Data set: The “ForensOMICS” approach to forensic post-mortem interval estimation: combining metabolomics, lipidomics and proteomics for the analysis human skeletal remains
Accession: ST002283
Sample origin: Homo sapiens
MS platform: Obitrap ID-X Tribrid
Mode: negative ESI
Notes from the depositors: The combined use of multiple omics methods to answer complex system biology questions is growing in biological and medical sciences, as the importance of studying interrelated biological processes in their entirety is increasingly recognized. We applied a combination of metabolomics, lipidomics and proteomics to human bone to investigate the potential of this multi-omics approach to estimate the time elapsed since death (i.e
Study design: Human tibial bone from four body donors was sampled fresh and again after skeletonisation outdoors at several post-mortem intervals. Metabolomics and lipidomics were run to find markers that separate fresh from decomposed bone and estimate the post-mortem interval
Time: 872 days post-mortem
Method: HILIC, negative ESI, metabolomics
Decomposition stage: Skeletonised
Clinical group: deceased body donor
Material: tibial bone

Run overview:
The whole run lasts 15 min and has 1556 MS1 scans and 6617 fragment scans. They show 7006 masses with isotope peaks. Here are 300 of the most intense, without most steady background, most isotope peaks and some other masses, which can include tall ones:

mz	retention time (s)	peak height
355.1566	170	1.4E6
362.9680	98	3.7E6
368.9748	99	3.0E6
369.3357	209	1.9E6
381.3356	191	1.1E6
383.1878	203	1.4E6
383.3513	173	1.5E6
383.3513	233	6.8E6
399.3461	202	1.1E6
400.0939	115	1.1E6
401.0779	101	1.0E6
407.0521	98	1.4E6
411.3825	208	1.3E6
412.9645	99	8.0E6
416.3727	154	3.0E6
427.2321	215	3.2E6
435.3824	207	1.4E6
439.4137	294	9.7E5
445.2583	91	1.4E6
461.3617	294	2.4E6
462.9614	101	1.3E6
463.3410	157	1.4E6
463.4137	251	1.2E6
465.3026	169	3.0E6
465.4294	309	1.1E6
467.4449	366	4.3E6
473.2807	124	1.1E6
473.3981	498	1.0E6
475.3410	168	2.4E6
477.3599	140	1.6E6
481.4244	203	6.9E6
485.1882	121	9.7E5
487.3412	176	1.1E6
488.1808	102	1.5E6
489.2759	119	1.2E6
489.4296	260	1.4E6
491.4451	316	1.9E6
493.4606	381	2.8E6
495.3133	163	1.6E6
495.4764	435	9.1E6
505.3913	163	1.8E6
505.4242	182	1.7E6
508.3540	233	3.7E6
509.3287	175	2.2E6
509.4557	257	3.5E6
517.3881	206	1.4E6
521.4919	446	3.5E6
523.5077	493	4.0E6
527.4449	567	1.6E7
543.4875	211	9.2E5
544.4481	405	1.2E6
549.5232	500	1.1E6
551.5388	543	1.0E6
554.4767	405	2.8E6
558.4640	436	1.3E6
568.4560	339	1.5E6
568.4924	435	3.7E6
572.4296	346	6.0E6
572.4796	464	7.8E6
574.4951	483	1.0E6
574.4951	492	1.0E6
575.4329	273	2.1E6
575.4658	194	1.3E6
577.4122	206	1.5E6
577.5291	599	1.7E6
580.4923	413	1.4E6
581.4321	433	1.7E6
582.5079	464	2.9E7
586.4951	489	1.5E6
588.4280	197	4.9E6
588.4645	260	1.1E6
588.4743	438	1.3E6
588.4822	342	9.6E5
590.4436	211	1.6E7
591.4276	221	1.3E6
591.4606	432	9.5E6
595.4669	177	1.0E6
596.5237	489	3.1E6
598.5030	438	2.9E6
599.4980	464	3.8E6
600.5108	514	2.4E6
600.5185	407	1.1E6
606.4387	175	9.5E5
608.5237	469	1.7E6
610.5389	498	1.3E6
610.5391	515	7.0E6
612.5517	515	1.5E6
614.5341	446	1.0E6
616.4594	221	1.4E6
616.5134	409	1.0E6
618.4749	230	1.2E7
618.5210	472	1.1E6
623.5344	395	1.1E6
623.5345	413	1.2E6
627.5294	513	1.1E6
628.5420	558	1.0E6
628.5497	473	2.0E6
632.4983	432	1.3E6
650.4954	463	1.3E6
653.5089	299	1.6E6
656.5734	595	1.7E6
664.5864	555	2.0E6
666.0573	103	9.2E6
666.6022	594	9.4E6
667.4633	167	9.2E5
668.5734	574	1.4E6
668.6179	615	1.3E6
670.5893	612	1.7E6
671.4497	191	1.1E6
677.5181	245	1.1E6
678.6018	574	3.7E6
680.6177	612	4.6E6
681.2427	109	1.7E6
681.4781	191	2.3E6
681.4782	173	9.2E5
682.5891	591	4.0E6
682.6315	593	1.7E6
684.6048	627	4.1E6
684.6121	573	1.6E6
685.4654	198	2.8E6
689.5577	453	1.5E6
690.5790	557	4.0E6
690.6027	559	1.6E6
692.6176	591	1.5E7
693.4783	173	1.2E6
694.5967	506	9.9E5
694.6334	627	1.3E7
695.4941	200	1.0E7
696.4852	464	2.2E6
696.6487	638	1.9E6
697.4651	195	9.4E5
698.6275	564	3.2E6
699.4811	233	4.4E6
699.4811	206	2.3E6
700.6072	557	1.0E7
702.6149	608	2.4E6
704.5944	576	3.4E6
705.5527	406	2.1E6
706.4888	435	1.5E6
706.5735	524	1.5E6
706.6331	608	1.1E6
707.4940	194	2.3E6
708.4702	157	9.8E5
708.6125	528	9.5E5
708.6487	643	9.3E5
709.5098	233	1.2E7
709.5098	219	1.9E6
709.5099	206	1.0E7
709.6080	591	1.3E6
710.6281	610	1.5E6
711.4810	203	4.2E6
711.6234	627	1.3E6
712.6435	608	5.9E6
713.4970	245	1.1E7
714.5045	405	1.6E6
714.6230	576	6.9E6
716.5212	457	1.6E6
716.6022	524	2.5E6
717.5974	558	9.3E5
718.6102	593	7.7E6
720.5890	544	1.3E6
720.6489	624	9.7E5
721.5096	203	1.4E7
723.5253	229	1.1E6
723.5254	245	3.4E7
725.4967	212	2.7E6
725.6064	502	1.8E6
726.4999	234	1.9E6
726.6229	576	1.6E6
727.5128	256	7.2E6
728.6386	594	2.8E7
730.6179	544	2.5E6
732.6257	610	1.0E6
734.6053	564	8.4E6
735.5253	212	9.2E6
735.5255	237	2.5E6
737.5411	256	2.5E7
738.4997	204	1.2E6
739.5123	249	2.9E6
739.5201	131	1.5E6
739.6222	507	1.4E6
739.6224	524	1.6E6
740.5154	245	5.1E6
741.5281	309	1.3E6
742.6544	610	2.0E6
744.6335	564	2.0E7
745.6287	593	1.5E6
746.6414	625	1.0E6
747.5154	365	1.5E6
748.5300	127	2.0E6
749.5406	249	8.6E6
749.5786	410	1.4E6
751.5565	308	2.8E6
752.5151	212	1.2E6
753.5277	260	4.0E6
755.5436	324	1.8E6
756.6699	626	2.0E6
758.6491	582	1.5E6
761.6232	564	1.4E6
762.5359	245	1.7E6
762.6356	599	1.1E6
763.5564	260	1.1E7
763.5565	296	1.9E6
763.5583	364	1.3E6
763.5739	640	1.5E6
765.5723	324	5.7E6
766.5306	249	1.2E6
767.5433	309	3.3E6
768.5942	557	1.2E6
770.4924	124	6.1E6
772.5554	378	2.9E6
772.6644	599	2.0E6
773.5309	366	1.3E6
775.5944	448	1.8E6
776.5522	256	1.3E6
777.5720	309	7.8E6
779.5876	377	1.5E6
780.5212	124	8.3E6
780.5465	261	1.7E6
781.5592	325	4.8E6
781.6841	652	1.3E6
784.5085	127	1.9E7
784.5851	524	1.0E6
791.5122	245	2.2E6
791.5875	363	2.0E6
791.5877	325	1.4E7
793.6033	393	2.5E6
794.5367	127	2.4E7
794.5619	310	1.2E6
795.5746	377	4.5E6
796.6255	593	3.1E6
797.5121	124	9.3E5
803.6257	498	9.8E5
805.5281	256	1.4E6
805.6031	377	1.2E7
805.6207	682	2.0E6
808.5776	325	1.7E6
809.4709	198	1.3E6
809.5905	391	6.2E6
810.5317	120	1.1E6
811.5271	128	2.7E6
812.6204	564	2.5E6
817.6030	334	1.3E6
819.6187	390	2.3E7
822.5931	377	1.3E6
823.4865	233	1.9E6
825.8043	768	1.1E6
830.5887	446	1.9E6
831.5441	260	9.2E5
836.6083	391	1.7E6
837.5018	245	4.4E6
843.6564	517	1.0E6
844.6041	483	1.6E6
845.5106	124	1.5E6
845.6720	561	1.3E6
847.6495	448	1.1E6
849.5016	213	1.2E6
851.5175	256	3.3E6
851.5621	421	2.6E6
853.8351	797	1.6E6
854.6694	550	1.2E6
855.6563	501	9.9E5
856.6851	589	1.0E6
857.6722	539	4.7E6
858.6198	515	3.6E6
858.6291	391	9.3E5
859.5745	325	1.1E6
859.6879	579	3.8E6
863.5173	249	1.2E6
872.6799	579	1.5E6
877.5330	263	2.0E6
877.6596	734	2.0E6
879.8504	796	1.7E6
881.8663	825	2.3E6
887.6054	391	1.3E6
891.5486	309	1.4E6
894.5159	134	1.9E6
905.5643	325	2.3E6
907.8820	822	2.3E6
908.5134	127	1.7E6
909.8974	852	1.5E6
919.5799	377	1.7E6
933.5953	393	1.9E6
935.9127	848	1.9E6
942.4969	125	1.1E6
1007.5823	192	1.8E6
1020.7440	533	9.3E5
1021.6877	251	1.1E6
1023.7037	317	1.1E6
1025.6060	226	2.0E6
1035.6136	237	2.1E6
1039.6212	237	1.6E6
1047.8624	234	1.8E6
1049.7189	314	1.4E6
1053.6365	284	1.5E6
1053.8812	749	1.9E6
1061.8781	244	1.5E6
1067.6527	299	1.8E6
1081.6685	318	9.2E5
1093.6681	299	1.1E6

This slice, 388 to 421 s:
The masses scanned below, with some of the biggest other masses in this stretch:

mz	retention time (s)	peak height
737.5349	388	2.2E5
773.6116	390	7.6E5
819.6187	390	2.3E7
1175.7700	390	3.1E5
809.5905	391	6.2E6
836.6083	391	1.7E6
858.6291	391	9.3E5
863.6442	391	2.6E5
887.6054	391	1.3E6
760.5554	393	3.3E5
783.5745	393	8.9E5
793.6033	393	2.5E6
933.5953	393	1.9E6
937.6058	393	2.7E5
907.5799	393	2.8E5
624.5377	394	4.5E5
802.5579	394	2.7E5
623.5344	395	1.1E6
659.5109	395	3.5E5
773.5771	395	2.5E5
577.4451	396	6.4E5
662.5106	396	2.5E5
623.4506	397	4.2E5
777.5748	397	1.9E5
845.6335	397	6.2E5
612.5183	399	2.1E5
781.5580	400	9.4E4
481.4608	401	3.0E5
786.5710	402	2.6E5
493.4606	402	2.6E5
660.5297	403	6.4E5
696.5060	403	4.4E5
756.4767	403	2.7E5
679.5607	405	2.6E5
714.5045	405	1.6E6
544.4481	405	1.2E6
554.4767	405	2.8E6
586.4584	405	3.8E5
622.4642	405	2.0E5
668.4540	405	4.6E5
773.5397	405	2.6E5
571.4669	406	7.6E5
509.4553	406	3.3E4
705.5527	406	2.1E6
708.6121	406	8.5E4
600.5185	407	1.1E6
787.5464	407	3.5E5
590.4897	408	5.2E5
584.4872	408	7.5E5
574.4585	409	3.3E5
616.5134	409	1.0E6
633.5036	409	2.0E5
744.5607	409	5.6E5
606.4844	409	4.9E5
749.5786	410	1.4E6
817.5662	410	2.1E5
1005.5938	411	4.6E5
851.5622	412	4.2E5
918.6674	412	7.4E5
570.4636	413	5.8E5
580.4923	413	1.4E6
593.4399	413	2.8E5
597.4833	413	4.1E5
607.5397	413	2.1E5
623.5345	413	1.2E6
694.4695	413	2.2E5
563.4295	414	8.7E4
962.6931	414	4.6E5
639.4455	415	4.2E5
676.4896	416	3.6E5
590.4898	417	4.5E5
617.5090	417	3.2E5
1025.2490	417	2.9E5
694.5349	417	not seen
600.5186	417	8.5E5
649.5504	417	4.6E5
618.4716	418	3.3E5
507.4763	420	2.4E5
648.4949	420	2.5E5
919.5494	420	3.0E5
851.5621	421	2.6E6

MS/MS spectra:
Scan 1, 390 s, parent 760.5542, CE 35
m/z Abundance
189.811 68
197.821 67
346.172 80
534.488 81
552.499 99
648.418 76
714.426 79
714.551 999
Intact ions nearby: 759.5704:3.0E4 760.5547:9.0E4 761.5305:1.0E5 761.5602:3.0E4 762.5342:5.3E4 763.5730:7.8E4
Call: Composition C41H78NO11-; not identified further. Confidence 1.00.
Fragment ions: 714.551 C40H76NO9- (loss of CH2O2)

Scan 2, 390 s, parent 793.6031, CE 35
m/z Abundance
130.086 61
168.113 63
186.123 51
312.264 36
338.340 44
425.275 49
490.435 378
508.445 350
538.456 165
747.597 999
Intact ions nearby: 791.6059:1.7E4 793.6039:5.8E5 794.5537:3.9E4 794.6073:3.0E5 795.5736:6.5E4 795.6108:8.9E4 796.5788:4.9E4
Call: Best ion formula, uncertain: C42H86N2O9P-. This scan alone may not settle the call. Confidence 0.72.
Fragment ions: 130.086 C6H12NO2-; 338.340 C22H44NO-; 490.435 C32H58O3-•; 538.456 C29H65NO5P-; 747.597 C41H84N2O7P- (loss of CH2O2)

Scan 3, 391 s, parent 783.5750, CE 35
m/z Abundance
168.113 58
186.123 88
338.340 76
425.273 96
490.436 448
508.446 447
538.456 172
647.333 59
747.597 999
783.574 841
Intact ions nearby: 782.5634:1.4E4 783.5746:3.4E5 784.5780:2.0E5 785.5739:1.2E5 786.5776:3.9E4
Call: Losses from the precursor: HCl to 747.597.

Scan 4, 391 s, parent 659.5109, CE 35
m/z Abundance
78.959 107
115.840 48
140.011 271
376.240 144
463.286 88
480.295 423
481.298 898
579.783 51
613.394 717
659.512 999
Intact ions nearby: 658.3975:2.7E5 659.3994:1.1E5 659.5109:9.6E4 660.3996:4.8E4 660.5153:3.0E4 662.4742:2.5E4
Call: Best ion formula, uncertain: C36H72N2O6P-. Some main peaks are unassigned, so the spectrum may be mixed. The spectrum may be mixed.

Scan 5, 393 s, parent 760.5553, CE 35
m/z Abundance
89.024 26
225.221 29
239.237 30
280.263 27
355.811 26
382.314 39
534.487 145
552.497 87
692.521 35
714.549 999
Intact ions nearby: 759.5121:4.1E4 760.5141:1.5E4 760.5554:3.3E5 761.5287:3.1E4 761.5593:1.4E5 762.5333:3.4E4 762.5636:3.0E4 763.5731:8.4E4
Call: Composition C41H78NO11-; not identified further. Confidence 1.00. Class: Sphingolipids.
Fragment ions: 534.487 C34H64NO3-; 552.497 C34H66NO4-; 714.549 C40H76NO9- (loss of CH2O2)

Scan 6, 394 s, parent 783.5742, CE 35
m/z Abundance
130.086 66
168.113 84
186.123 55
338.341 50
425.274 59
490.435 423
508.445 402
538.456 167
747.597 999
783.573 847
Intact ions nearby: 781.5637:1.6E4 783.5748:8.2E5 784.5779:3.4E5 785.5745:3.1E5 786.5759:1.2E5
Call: Losses from the precursor: HCl to 747.597.

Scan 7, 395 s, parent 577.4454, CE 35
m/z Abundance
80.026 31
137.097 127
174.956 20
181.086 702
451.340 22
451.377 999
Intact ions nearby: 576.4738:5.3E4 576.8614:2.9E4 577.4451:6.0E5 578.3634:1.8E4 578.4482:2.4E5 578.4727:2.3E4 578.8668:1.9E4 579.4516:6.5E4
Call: Formula C35H62O6 ([M-H]-), rings plus double bonds: 5. No structure assigned.
Fragment ions: 137.097 C9H13O-; 181.086 C10H13O3-; 451.377 C28H51O4-

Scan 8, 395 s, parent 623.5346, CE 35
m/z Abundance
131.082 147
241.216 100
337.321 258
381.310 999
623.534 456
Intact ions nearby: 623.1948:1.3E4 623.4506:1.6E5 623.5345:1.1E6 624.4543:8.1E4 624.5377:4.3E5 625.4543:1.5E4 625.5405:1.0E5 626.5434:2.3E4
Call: Composition C37H71N2O5-; not identified further. Confidence 0.99. Class: Carboxylic acids and derivatives.
Fragment ions: 131.082 C5H11N2O2-; 241.216 C15H29O2-; 337.321 C21H41N2O-; 381.310 C22H41N2O3-; 623.534 C37H71N2O5- (precursor)

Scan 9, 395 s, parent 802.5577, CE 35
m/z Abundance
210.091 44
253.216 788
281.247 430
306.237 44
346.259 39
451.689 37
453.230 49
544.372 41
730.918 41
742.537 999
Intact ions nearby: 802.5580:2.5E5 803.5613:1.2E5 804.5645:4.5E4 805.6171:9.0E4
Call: phosphatidylcholine; PC 16:1_18:1; C42H80NO8P; [M+HCOO]-. Double-bond positions are not determined.
Fragment ions: 210.091 C14H12NO-; 253.216 C16H29O2-; 281.247 C18H33O2-; 742.537 C41H77NO8P- (loss of C2H4O2)

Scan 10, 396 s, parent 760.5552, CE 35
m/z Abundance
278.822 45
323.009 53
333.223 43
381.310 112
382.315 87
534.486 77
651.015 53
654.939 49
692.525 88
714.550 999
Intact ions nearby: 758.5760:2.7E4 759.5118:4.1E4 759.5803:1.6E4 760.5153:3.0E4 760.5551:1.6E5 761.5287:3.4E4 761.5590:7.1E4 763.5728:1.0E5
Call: Best ion formula, uncertain: C41H78NO11-. Confidence 0.79.
Fragment ions: 534.486 C34H64NO3-; 714.550 C40H76NO9- (loss of CH2O2)

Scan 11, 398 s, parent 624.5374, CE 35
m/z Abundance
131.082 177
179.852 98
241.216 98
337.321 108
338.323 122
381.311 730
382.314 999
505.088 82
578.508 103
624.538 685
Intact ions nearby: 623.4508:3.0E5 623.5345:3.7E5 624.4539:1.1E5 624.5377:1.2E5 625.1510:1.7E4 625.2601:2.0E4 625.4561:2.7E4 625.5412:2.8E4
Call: Composition C37H71N2O5-; not identified further. The selected precursor is its M+1 isotope peak. The spectrum may be mixed.

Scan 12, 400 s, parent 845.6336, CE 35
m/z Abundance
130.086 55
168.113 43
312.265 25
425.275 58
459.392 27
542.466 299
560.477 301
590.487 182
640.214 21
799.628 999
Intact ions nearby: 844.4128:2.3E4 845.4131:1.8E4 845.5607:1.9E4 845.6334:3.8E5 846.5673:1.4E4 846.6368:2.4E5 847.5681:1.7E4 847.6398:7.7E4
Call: Best ion formula, uncertain: C48H85N4O8-. Confidence 0.54.
Fragment ions: 130.086 C6H12NO2-; 168.113 C8H14N3O-; 425.275 C21H37N4O5-; 542.466 C34H60N3O2-; 560.477 C34H62N3O3-; 590.487 C35H64N3O4-; 799.628 C47H83N4O6- (loss of CH2O2)

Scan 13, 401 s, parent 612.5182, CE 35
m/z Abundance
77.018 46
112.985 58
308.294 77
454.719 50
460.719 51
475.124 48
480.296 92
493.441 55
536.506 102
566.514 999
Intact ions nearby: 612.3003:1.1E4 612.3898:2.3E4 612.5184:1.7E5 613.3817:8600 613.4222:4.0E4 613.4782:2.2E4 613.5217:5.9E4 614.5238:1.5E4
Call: Ranked ion formulas (unconfirmed): C36H70NO6-, score 0.80. Assuming C36H70NO6-: assigned ions: 566.514 C35H68NO4-, 308.294 C20H38NO-.

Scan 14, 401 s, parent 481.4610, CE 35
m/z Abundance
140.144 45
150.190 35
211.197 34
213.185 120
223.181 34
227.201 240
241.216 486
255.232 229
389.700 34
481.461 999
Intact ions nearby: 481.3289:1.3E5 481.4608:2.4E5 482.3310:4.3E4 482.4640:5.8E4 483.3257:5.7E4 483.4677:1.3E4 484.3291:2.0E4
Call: Ion C31H61O3-, likely [M-H]- of C31H62O3; structure open. Confidence 0.72.
Fragment ions: 213.185 C13H25O2-; 227.201 C14H27O2-; 241.216 C15H29O2-; 255.232 C16H31O2-; 481.461 C31H61O3- (precursor)

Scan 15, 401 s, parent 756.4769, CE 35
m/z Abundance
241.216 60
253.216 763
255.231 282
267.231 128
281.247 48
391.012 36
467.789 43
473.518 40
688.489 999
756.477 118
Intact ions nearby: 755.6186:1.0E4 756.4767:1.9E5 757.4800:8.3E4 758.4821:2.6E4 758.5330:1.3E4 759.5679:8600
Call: A weak lead: PE 32:1, C37H72NO8P, [M-H+HCOONa]-. This ion alone may not settle the call. Confidence 0.51.
Fragment ions: 241.216 C15H29O2-; 253.216 C16H29O2-; 255.231 C16H31O2-; 267.231 C17H31O2-; 281.247 C18H33O2-; 688.489 C37H71NO8P- (loss of CHNaO2); 756.477 C38H72NNaO10P- (precursor)

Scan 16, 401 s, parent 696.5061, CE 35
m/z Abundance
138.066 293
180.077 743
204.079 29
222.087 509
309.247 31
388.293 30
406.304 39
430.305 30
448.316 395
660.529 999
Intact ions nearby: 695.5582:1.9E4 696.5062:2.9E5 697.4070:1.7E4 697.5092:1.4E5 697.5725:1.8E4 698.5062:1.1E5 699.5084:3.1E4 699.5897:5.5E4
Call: Losses from the precursor: HCl to 660.529.

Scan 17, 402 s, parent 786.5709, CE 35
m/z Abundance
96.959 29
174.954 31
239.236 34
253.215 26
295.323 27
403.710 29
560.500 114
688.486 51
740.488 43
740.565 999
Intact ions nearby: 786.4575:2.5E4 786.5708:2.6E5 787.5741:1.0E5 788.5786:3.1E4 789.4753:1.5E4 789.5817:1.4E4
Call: Composition C43H80NO11-; not identified further. Confidence 1.00. Class: Sphingolipids.
Fragment ions: 560.500 C36H66NO3-; 740.565 C42H78NO9- (loss of CH2O2)

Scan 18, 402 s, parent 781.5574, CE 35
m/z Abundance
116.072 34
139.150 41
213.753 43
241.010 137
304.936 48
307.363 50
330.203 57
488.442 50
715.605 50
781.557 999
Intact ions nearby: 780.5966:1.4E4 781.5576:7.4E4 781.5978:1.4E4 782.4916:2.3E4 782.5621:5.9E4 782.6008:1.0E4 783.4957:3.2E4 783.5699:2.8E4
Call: Best ion formula, uncertain: C46H78NaO8-. This ion alone may not settle the call.

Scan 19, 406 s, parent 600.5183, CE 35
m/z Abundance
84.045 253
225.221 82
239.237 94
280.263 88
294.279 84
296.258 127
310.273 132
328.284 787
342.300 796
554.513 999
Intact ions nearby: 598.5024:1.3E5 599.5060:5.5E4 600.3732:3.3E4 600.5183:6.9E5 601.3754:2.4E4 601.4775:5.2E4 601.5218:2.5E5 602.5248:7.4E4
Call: Composition C35H70NO6-; not identified further. Confidence 1.00. Class: Sphingolipids.
Fragment ions: 84.045 C4H6NO-; 225.221 C15H29O-; 239.237 C16H31O-; 280.263 C18H34NO-; 294.279 C19H36NO-; 296.258 C18H34NO2-; 310.273 C19H36NO2-; 328.284 C19H38NO3-; 342.300 C20H40NO3-; 554.513 C34H68NO4- (loss of CH2O2)

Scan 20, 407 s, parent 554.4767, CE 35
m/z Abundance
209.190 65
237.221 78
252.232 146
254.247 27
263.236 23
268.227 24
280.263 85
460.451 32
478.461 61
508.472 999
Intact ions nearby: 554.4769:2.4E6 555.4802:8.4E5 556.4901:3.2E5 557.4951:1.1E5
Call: Composition C33H64NO5-; not identified further. Confidence 1.00. Class: Sphingolipids.
Fragment ions: 209.190 C14H25O-; 237.221 C16H29O-; 252.232 C16H30NO-; 280.263 C18H34NO-; 478.461 C31H60NO2- (loss of C2H4O3); 508.472 C32H62NO3- (loss of CH2O2)

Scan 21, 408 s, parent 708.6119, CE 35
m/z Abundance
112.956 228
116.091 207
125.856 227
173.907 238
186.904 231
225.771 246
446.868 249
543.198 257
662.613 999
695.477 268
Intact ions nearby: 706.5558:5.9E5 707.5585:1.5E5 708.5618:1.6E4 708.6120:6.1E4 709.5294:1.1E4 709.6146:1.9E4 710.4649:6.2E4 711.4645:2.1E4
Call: Best ion formula, uncertain: C43H82NO6-. Some main peaks are unassigned, so the spectrum may be mixed.

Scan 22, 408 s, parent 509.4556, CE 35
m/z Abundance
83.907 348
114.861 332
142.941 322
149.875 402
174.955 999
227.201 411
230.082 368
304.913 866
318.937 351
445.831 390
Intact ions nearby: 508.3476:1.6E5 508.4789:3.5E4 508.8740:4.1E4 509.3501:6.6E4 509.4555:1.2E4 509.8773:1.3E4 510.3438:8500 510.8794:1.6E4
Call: Best ion formula, uncertain: C32H61O4-. Some main peaks are unassigned, so the spectrum may be mixed. The spectrum may be mixed.

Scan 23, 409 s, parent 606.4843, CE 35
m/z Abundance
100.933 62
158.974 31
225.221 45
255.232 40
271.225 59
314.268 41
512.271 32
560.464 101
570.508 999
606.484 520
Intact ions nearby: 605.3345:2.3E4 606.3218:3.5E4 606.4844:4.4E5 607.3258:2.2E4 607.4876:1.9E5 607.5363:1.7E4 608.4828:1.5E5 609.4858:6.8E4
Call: Ion C34H69ClNO5-, likely [M+Cl]- of C34H69NO5; structure open. Confidence 0.93.
Fragment ions: 225.221 C15H29O-; 314.268 C18H36NO3-; 570.508 C34H68NO5- (loss of HCl); 606.484 C34H69ClNO5- (precursor)

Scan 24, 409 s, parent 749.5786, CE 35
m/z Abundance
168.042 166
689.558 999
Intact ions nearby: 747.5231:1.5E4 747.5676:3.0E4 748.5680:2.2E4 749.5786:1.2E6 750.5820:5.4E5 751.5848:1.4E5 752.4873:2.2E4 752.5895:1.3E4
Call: Likely the lipid SM 34:0;O2 (C39H81N2O6P, [M+HCOO]-). Confidence 0.74.
Fragment ions: 168.042 C4H11NO4P-; 689.558 C38H78N2O6P- (loss of C2H4O2)

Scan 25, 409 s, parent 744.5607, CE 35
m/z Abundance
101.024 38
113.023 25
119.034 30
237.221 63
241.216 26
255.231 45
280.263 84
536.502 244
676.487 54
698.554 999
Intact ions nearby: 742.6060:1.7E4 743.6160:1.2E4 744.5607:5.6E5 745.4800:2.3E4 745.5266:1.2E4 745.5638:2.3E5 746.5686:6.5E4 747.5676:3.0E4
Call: Composition C41H78NO10-; not identified further. Confidence 0.99. Class: Sphingolipids.
Fragment ions: 237.221 C16H29O-; 255.231 C16H31O2-; 280.263 C18H34NO-; 536.502 C34H66NO3-; 698.554 C40H76NO8- (loss of CH2O2)

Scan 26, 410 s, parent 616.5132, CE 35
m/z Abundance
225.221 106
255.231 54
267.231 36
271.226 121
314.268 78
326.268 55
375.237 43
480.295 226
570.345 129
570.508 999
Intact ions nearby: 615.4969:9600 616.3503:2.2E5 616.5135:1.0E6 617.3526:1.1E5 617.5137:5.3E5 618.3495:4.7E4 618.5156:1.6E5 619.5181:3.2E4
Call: Appears at about the same time as scan 23, and the two masses fit one molecule, C34H69NO5, as [M+Cl]- there and [M+HCOO]- here. The ion is then C35H70NO7-.
Fragment ions: 225.221 C15H29O-; 255.231 C16H31O2-; 271.226 C16H31O3-; 314.268 C18H36NO3-; 326.268 C19H36NO3-; 375.237 C19H35O7-; 570.508 C34H68NO5- (loss of CH2O2)

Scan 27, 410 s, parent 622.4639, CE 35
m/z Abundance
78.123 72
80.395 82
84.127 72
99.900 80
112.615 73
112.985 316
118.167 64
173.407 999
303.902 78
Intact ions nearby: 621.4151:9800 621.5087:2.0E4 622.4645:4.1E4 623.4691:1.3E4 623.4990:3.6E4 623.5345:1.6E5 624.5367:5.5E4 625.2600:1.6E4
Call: Appears at about the same time as scan 20, and together they fit one molecule, C32H63NO3, as [M+HCOO]- there and [M+HCOO+HCOONa]- here. The ion is then C34H65NNaO7-.

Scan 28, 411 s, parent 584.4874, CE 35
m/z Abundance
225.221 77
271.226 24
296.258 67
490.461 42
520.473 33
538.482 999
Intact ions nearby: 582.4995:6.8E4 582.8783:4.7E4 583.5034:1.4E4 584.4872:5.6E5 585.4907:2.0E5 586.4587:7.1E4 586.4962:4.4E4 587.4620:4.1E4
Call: Composition C34H66NO6-; not identified further. Confidence 1.00.
Fragment ions: 225.221 C15H29O-; 296.258 C18H34NO2-; 490.461 C32H60NO2- (loss of C2H6O4); 538.482 C33H64NO4- (loss of CH2O2)

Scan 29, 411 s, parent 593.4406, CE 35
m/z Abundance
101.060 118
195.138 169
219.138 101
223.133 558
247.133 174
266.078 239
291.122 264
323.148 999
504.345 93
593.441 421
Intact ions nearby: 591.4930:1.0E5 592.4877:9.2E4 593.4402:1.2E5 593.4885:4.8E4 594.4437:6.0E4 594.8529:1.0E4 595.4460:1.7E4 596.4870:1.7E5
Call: Ion C35H61O7-, likely [M-H]- of C35H62O7; structure open. Confidence 0.73.
Fragment ions: 101.060 C5H9O2-; 195.138 C12H19O2-; 219.138 C14H19O2-; 223.133 C13H19O3-; 247.133 C15H19O3-; 266.078 C13H14O6-•; 291.122 C16H19O5-; 323.148 C17H23O6-; 593.441 C35H61O7- (precursor)

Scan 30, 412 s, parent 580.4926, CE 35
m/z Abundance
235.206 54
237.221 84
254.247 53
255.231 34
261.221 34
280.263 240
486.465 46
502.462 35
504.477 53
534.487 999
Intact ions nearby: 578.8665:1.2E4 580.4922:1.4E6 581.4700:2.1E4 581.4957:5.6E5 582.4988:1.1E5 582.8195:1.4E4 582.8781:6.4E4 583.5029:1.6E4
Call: Composition C35H66NO5-; not identified further. Confidence 1.00. Class: Fatty Acyls.
Fragment ions: 235.206 C16H27O-; 237.221 C16H29O-; 254.247 C16H32NO-; 280.263 C18H34NO-; 486.465 C33H60NO- (loss of C2H6O4); 504.477 C33H62NO2- (loss of C2H4O3); 534.487 C34H64NO3- (loss of CH2O2)

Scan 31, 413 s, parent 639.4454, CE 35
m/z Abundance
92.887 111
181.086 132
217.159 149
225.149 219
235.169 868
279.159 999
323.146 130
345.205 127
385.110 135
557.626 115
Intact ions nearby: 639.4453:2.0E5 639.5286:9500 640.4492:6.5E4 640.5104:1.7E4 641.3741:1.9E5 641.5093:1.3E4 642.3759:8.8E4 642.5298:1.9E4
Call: Best ion formula, uncertain: C36H63O9-. Confidence 0.81.
Fragment ions: 181.086 C10H13O3-; 217.159 C15H21O-; 225.149 C13H21O3-; 235.169 C15H23O2-; 279.159 C16H23O4-; 345.205 C21H29O4-

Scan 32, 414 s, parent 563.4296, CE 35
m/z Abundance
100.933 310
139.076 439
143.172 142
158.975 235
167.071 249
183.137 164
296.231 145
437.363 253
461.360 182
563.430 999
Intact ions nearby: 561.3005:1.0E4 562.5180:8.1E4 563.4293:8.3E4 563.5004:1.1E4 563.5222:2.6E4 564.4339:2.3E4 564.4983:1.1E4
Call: No confident match or formula.

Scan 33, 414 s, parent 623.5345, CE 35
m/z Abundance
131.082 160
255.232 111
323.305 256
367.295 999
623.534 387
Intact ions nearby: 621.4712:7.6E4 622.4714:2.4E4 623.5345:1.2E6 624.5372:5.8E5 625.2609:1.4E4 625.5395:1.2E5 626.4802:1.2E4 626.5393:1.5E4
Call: Composition C37H71N2O5-; not identified further. Confidence 1.00. Class: Carboxylic acids and derivatives.
Fragment ions: 131.082 C5H11N2O2-; 255.232 C16H31O2-; 323.305 C20H39N2O-; 367.295 C21H39N2O3-; 623.534 C37H71N2O5- (precursor)

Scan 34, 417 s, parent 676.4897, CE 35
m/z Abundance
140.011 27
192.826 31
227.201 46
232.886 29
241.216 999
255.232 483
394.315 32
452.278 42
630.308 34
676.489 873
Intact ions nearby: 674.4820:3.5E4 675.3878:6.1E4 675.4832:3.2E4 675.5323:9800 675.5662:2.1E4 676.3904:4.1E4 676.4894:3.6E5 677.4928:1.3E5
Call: The fragments point to phosphatidylethanolamine: PE 15:0_16:0, C36H72NO8P, [M-H]-.
Fragment ions: 227.201 C14H27O2-; 241.216 C15H29O2-; 255.232 C16H31O2-; 676.489 C36H71NO8P- (precursor)

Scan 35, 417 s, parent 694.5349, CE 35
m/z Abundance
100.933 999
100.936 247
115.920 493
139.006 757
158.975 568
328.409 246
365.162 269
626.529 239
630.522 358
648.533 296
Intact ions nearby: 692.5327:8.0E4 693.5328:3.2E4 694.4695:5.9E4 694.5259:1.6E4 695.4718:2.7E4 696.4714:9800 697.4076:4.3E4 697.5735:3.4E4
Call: Reads as inorganic or metal-containing ion. Confidence 0.65.

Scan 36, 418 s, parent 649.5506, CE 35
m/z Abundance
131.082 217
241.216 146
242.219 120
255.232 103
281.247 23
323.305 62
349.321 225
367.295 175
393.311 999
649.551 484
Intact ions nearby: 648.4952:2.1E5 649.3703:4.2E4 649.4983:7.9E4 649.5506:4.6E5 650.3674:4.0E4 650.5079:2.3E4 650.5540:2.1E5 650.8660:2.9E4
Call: [M-H]- of C39H74N2O5; a weak lead is CCCCCCCCC=CC(CCCCCCC(=O)NC(CCCN)C(=O)O)OC(=O)CCCCCCCCCCCCCCC or something close to it. Confidence 0.64. Class: Carboxylic acids and derivatives.
Fragment ions: 131.082 C5H11N2O2-; 241.216 C15H29O2-; 255.232 C16H31O2-; 323.305 C20H39N2O-; 349.321 C22H41N2O-; 367.295 C21H39N2O3-; 393.311 C23H41N2O3-; 649.551 C39H73N2O5- (precursor)

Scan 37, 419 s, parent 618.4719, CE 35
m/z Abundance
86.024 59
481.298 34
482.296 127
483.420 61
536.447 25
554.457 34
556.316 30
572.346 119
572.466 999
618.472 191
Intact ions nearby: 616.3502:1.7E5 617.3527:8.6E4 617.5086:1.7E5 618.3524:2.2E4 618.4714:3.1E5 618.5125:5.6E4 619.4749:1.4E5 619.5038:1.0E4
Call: Composition C37H64NO6-; not identified further. Confidence 0.96.
Fragment ions: 86.024 C3H4NO2-; 572.466 C36H62NO4- (loss of CH2O2); 618.472 C37H64NO6- (precursor)

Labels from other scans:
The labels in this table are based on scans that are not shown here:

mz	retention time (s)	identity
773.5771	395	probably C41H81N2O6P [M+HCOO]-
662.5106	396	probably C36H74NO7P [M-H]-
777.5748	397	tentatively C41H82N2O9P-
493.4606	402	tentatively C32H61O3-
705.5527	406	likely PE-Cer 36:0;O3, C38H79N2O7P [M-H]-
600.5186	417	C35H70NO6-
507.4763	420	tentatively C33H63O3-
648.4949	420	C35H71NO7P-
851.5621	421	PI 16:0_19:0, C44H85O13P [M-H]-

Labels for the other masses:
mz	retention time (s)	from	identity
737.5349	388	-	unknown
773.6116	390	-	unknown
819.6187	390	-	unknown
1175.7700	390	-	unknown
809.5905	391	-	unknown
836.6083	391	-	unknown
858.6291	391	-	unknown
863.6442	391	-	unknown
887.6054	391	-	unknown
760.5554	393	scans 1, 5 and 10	C41H78NO11-
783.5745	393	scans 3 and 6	unknown
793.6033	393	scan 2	tentatively C42H86N2O9P-
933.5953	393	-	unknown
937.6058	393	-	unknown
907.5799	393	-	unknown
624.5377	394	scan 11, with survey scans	probably an isotope peak of 623.5344
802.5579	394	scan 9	PC 16:1_18:1, C42H80NO8P [M+HCOO]-
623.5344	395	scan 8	C37H71N2O5-
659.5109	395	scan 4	tentatively C36H72N2O6P- (the spectrum may be mixed)
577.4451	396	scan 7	probably C35H62O6 [M-H]-
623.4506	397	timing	probably [M+HCOO]- of the molecule that gives 577.4451 (C35H62O6)
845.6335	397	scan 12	tentatively C48H85N4O8-
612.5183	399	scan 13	unknown
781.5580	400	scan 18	tentatively C46H78NaO8-
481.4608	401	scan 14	probably C31H62O3 [M-H]-
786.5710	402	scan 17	C43H80NO11-
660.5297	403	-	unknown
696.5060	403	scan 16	unknown
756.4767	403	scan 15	tentatively PE 32:1, C37H72NO8P [M-H+HCOONa]-
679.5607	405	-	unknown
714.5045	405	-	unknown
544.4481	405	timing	probably [M+Cl]- of the molecule that gives 554.4767 (C32H63NO3)
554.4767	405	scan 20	C33H64NO5-, which with 544.4481, 571.4669 and 622.4642 fits [M+HCOO]- of C32H63NO3
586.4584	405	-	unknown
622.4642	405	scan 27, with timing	probably [M+HCOO+HCOONa]- of the molecule that gives 554.4767 (C32H63NO3)
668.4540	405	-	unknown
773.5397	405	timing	probably [M-H+HCOONa]- of the molecule that gives 705.5527 (likely PE-Cer 36:0;O3)
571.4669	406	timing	probably [M+NO3]- of the molecule that gives 554.4767 (C32H63NO3)
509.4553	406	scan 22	tentatively C32H61O4- (the spectrum may be mixed)
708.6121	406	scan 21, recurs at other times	tentatively C43H82NO6- (the spectrum may be mixed) (perhaps background, or a peak's tail)
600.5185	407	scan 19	C35H70NO6-
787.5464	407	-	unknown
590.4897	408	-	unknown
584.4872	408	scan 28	C34H66NO6-
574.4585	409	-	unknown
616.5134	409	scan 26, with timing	probably [M+HCOO]- of the molecule that gives 606.4844 (C34H69NO5)
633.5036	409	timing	probably [M+NO3]- of the molecule that gives 606.4844 (C34H69NO5)
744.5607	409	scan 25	C41H78NO10-
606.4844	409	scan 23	probably C34H69NO5 [M+Cl]-
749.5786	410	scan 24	likely SM 34:0;O2, C39H81N2O6P [M+HCOO]-
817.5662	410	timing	probably [M+HCOO+HCOONa]- of the molecule that gives 749.5786 (likely SM 34:0;O2)
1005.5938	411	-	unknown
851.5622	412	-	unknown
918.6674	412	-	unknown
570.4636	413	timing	probably [M+Cl]- of the molecule that gives 580.4923 (C34H65NO3)
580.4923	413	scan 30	C35H66NO5-, which with 570.4636 and 597.4833 fits [M+HCOO]- of C34H65NO3
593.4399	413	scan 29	probably C35H62O7 [M-H]-
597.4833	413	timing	probably [M+NO3]- of the molecule that gives 580.4923 (C34H65NO3)
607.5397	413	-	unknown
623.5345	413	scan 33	C37H71N2O5-
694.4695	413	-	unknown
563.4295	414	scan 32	unknown
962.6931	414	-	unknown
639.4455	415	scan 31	tentatively C36H63O9-
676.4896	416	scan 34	PE 15:0_16:0, C36H72NO8P [M-H]-
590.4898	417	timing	probably [M+Cl]- of the molecule that gives 600.5186 (C34H69NO4)
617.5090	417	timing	probably [M+NO3]- of the molecule that gives 600.5186 (C34H69NO4)
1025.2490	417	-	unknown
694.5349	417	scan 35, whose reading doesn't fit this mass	unknown
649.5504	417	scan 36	tentatively CCCCCCCCC=CC(CCCCCCC(=O)NC(CCCN)C(=O)O)OC(=O)CCCCCCCCCCCCCCC or an isomer, C39H74N2O5 [M-H]-
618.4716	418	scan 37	C37H64NO6-
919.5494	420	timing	probably [M-H+HCOONa]- of the molecule that gives 851.5621 (PI 16:0_19:0)

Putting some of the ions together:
- At 396 s, 2 masses probably come from one molecule, C35H62O6: 577.4451 [M-H]- and 623.4506 [M+HCOO]-.
- At 405 s, 4 masses probably come from one molecule, C32H63NO3: 554.4767 [M+HCOO]-, 544.4481 [M+Cl]-, 571.4669 [M+NO3]- and 622.4642 [M+HCOO+HCOONa]-.
- At 406 s, 2 masses probably come from one molecule, likely PE-Cer 36:0;O3 (C38H79N2O7P): 705.5527 [M-H]- and 773.5397 [M-H+HCOONa]-.
- At 409 s, 3 masses probably come from one molecule, C34H69NO5: 606.4844 [M+Cl]-, 616.5134 [M+HCOO]- and 633.5036 [M+NO3]-.
- At 410 s, 2 masses probably come from one molecule, likely SM 34:0;O2 (C39H81N2O6P): 749.5786 [M+HCOO]- and 817.5662 [M+HCOO+HCOONa]-.
- At 413 s, 3 masses probably come from one molecule, C34H65NO3: 580.4923 [M+HCOO]-, 570.4636 [M+Cl]- and 597.4833 [M+NO3]-.
- At 417 s, 3 masses probably come from one molecule, C34H69NO4: 600.5186 [M+HCOO]-, 590.4898 [M+Cl]- and 617.5090 [M+NO3]-.
- At 421 s, 2 masses probably come from one molecule, PI 16:0_19:0 (C44H85O13P): 851.5621 [M-H]- and 919.5494 [M-H+HCOONa]-.